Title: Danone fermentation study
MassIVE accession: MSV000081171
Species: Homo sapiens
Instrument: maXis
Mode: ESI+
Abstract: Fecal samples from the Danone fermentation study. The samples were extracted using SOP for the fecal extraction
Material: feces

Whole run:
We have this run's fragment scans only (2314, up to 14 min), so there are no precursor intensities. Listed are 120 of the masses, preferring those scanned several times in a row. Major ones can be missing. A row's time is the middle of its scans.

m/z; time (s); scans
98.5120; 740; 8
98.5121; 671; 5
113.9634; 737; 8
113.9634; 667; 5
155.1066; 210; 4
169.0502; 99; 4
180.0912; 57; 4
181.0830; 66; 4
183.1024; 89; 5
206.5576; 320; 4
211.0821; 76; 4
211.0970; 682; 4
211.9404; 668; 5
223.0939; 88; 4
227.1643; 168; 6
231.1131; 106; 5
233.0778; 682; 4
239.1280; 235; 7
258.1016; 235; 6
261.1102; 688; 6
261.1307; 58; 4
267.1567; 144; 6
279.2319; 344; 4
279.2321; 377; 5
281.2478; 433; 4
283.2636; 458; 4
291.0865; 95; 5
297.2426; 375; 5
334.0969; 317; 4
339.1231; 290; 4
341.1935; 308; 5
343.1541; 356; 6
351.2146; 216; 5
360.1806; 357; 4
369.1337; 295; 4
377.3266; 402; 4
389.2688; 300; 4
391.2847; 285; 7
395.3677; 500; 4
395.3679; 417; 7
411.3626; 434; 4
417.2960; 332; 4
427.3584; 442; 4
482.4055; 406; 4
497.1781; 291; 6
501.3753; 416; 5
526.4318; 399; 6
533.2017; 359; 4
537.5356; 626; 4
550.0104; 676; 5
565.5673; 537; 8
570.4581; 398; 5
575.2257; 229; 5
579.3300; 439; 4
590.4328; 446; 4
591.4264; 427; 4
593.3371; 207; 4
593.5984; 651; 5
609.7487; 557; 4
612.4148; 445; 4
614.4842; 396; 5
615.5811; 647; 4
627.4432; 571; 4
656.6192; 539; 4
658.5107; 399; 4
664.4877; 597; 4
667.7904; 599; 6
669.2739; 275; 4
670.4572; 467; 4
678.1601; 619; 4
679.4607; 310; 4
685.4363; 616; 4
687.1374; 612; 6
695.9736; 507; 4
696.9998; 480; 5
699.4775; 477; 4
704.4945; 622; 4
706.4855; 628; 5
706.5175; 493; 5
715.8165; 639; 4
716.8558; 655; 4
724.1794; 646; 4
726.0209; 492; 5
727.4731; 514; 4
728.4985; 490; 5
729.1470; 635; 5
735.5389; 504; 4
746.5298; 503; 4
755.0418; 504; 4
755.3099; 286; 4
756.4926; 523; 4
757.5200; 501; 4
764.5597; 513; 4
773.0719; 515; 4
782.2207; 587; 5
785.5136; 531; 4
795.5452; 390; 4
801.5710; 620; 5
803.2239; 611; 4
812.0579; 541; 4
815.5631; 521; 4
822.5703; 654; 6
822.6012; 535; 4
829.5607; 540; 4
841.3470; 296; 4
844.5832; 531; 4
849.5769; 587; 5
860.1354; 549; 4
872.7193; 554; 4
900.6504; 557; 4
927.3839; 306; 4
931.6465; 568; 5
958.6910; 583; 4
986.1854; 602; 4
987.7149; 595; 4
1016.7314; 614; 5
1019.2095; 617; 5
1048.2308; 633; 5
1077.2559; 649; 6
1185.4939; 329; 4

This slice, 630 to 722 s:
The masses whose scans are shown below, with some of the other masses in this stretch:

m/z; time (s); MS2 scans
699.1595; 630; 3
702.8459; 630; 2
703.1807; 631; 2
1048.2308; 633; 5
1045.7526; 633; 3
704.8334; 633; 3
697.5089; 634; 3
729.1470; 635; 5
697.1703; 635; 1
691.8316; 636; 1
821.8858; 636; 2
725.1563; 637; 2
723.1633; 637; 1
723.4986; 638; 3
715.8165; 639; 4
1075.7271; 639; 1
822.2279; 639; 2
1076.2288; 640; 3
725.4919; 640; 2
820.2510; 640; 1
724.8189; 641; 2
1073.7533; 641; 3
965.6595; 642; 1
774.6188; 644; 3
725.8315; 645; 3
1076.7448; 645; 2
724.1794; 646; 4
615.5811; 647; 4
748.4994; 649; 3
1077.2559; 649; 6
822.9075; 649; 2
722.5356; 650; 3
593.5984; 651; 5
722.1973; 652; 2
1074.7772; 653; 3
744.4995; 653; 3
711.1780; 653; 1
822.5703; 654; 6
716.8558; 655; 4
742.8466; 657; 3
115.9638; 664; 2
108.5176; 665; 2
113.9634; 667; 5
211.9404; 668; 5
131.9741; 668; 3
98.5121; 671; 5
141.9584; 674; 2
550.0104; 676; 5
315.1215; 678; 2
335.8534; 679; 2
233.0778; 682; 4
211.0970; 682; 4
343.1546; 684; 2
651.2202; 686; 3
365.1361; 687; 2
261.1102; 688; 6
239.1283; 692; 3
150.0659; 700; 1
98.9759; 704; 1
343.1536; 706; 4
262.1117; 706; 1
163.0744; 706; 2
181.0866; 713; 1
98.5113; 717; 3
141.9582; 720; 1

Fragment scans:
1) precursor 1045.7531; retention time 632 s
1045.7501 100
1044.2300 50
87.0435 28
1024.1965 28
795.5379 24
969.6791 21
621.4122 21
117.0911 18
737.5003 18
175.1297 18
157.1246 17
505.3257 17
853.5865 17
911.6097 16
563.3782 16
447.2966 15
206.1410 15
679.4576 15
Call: Small ions: 117.0911 C6H13O2+, 87.0435 C4H7O2+. Formula: undetermined. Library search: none.

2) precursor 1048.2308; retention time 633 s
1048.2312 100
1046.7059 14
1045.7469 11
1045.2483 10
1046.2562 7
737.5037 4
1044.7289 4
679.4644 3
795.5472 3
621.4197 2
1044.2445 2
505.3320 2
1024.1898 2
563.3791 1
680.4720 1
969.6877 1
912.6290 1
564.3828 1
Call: Formula: undetermined. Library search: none.

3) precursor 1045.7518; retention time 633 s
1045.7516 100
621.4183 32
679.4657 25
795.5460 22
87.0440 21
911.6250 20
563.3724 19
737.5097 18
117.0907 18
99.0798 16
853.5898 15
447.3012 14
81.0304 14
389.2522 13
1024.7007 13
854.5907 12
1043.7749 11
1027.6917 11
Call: Small ions: 117.0907 C6H13O2+, 87.0440 C4H7O2+. Formula: undetermined. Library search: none.

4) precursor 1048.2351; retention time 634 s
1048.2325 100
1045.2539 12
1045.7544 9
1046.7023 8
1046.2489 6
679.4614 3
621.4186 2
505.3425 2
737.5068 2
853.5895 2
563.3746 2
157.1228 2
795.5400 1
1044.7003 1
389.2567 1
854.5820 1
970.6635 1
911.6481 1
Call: Small ions: 157.1228 C9H17O2+. Formula: undetermined. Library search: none.

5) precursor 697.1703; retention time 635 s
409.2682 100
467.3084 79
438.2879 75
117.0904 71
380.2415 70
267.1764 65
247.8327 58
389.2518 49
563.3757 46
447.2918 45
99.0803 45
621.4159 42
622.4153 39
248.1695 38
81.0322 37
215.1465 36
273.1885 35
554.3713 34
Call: Small ions: 99.0803 C6H11O+. Formula: undetermined. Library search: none.

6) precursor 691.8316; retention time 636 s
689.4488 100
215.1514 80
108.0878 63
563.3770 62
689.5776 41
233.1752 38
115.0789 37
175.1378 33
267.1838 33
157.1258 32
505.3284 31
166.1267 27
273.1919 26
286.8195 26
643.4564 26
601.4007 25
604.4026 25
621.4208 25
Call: Formula: undetermined. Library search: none.

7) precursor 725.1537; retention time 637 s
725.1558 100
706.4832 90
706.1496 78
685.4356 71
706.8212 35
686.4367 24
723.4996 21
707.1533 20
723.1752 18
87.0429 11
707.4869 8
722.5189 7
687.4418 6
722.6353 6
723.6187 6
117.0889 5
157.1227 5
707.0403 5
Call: Small ions: 157.1227 C9H17O2+. Formula: undetermined. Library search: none.

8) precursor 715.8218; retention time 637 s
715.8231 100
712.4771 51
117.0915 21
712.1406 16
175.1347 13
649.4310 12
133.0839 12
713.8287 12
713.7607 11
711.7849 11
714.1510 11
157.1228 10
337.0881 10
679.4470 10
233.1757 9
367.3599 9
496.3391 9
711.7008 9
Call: Small ions: 157.1228 C9H17O2+, 117.0915 C6H13O2+. Formula: undetermined. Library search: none.

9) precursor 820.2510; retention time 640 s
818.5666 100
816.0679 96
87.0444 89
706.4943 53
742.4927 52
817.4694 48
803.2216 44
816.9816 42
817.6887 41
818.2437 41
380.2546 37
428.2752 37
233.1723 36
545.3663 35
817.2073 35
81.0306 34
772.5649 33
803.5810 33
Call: Tentative composition C34H46NO22+.

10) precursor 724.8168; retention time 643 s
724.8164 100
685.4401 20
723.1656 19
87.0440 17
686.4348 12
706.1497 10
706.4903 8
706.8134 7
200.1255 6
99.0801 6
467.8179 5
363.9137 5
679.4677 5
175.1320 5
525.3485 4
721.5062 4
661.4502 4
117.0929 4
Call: Small ions: 99.0801 C6H11O+, 87.0440 C4H7O2+. Formula: undetermined. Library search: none.

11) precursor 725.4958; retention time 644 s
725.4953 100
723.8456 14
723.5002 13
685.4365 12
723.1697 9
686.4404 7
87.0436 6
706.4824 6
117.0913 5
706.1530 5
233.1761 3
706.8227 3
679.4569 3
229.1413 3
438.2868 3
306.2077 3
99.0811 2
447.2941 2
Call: Small ions: 117.0913 C6H13O2+, 87.0436 C4H7O2+. Formula: undetermined. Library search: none.

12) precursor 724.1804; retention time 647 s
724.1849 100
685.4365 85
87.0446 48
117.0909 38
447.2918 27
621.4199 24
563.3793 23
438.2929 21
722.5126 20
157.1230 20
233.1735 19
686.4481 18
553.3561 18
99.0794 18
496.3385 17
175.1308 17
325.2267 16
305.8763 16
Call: Small ions: 117.0909 C6H13O2+, 87.0446 C4H7O2+. Formula: undetermined. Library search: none.

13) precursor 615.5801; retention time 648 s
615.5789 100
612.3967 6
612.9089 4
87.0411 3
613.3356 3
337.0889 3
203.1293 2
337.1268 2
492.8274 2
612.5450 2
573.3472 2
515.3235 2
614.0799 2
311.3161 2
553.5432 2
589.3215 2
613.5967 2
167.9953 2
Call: Tentative composition C38H76N2NaO2+. This ion alone may not settle the call.

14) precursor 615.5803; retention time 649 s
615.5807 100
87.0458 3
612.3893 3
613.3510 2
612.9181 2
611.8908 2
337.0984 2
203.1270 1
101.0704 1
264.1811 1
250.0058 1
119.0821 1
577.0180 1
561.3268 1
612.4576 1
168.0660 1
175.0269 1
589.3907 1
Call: Tentative composition C38H76N2NaO2+. This ion alone may not settle the call.

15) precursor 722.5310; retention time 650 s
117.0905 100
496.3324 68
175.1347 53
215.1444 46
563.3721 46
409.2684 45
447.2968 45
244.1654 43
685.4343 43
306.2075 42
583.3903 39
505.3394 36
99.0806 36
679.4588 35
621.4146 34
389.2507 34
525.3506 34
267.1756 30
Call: Small ions: 117.0905 C6H13O2+, 99.0806 C6H11O+. Formula: undetermined. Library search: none.

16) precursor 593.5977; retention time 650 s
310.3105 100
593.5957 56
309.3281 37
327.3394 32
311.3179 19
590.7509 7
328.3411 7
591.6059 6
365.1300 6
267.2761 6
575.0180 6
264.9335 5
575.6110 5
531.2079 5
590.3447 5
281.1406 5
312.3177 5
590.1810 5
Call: Tentatively CCCCCCCCCCCCCCCCCC(=O)NCCNC(=O)CCCCCCCCCCCCCCCCC or a related isomer (C38H76N2O2, [M+H]+). This scan alone may not settle the call.
Annotated peaks: 310.3105: C20H40NO+ | 593.5957: C38H77N2O2+ precursor

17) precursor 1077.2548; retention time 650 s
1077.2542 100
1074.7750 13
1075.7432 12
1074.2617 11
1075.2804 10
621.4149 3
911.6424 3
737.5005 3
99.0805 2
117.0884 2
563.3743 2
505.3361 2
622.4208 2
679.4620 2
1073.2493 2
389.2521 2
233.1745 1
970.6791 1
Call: Small ions: 99.0805 C6H11O+. Formula: undetermined. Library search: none.

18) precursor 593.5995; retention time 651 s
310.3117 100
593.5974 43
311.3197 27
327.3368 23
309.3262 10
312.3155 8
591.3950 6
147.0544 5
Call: Ion formula C38H77N2O2+; adduct and structure open. This scan alone may not settle the call.

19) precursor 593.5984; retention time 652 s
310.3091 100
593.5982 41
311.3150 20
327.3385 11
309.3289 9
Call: Ion formula C38H77N2O2+; adduct and structure open. This scan alone may not settle the call.

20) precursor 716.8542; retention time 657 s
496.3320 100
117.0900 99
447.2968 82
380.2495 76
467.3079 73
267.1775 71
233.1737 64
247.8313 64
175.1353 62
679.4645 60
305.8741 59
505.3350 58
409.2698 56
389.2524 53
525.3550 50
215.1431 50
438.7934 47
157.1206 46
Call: Formula: undetermined. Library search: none.

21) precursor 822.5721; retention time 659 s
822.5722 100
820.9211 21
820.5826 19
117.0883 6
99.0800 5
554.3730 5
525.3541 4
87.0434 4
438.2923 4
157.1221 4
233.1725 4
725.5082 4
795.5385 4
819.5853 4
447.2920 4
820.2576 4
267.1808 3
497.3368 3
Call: Small ions: 157.1221 C9H17O2+, 99.0800 C6H11O+. Formula: undetermined. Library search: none.

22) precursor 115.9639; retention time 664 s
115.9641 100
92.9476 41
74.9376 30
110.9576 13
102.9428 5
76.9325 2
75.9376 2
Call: Reads as inorganic or metal-containing ion.

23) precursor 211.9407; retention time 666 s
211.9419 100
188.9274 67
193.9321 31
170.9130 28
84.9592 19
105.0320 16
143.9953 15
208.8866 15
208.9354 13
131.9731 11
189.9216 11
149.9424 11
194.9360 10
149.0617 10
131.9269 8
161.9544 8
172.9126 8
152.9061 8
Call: Reads as inorganic or metal-containing ion.

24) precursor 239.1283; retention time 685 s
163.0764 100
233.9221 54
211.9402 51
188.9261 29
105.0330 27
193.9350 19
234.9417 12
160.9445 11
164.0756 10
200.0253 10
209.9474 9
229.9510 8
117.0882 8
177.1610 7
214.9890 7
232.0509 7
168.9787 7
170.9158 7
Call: Ion formula C13H19O4+; adduct and structure open. This scan alone may not settle the call. Much of the strong signal is not assigned to this ion.

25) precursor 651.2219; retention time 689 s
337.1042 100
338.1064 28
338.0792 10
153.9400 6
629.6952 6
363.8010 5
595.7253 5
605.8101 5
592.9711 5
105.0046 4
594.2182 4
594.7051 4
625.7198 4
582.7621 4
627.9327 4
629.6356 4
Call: Ion formula C36H36NaO10+; adduct and structure open. This scan alone may not settle the call.
Annotated peaks: 337.1042: C18H18NaO5+ | 338.0792: C19H14O6+•

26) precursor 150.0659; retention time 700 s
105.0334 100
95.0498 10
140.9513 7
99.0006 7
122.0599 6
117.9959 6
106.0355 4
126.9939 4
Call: Ion formula C7H8N3O+; adduct and structure open. This scan alone may not settle the call.

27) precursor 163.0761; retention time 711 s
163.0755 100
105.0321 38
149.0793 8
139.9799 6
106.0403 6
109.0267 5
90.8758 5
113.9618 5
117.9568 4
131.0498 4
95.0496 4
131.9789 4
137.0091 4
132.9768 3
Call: Tentative composition C10H11O2+. This scan alone may not settle the call.

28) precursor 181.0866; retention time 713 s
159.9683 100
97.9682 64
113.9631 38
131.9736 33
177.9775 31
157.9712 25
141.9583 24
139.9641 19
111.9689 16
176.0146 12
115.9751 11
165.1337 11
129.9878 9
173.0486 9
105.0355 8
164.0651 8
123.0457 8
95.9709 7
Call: Tentative composition C10H13O3+. This ion alone may not settle the call. Much of the strong signal is not assigned to this ion.

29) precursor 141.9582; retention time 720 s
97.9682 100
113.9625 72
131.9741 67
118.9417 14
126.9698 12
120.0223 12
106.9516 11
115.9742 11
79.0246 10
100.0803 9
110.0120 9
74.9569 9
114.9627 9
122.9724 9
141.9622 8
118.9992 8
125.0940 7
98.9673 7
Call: Reads as inorganic or metal-containing ion.

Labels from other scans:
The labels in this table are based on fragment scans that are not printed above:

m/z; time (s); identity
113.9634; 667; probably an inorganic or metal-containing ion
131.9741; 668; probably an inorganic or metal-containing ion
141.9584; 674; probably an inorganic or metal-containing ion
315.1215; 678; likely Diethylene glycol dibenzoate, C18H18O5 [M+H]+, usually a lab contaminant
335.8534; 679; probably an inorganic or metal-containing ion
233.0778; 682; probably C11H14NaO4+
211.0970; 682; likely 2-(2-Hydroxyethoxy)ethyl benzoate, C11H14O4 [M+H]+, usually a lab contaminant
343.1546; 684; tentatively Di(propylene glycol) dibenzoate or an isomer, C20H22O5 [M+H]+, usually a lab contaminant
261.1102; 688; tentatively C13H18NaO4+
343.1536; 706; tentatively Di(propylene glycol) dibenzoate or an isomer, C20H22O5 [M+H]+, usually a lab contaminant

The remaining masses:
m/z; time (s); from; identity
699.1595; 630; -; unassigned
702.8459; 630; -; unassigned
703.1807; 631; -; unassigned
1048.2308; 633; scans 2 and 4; unassigned
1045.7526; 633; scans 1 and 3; unassigned
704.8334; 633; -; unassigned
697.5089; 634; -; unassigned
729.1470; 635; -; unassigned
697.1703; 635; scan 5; unassigned
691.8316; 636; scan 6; unassigned
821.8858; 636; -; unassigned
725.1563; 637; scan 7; unassigned
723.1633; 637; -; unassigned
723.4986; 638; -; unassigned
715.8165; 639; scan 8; unassigned
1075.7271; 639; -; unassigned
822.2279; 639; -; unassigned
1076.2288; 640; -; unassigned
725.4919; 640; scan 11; unassigned
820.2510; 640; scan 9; tentatively C34H46NO22+
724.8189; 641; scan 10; unassigned
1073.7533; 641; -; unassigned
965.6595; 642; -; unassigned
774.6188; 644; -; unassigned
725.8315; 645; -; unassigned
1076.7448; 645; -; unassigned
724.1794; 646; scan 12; unassigned
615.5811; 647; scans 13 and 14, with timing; probably [M+Na]+ of the molecule that gives 593.5984 (C38H76N2O2), usually a lab contaminant
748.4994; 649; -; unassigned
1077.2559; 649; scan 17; unassigned
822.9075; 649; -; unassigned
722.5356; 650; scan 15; unassigned
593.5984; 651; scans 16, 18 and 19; tentatively CCCCCCCCCCCCCCCCCC(=O)NCCNC(=O)CCCCCCCCCCCCCCCCC or an isomer, C38H76N2O2 [M+H]+, usually a lab contaminant
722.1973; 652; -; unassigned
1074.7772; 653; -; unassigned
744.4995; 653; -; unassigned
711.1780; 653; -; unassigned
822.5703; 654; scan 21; unassigned
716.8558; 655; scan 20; unassigned
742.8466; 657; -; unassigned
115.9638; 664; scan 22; probably an inorganic or metal-containing ion
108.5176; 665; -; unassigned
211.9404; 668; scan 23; probably an inorganic or metal-containing ion
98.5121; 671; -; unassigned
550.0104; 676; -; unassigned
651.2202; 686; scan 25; probably C36H36NaO10+
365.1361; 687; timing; probably [M+Na]+ of the molecule that gives 343.1546 (tentatively Di(propylene glycol) dibenzoate or an isomer), usually a lab contaminant
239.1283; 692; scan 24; probably C13H19O4+ (the spectrum may be mixed)
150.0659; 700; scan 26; probably C7H8N3O+
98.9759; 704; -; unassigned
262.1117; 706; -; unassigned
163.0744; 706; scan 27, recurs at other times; tentatively C10H11O2+ (perhaps background, or a peak's tail)
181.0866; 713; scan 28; tentatively C10H13O3+ (the spectrum may be mixed)
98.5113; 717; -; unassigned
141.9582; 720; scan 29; probably an inorganic or metal-containing ion

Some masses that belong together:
- At 651 s, 2 masses probably come from one molecule, tentatively CCCCCCCCCCCCCCCCCC(=O)NCCNC(=O)CCCCCCCCCCCCCCCCC or an isomer (C38H76N2O2), usually a lab contaminant: 593.5984 [M+H]+ and 615.5811 [M+Na]+.
- At 684 s, 2 masses probably come from one molecule, tentatively Di(propylene glycol) dibenzoate or an isomer (C20H22O5), usually a lab contaminant: 343.1546 [M+H]+ and 365.1361 [M+Na]+.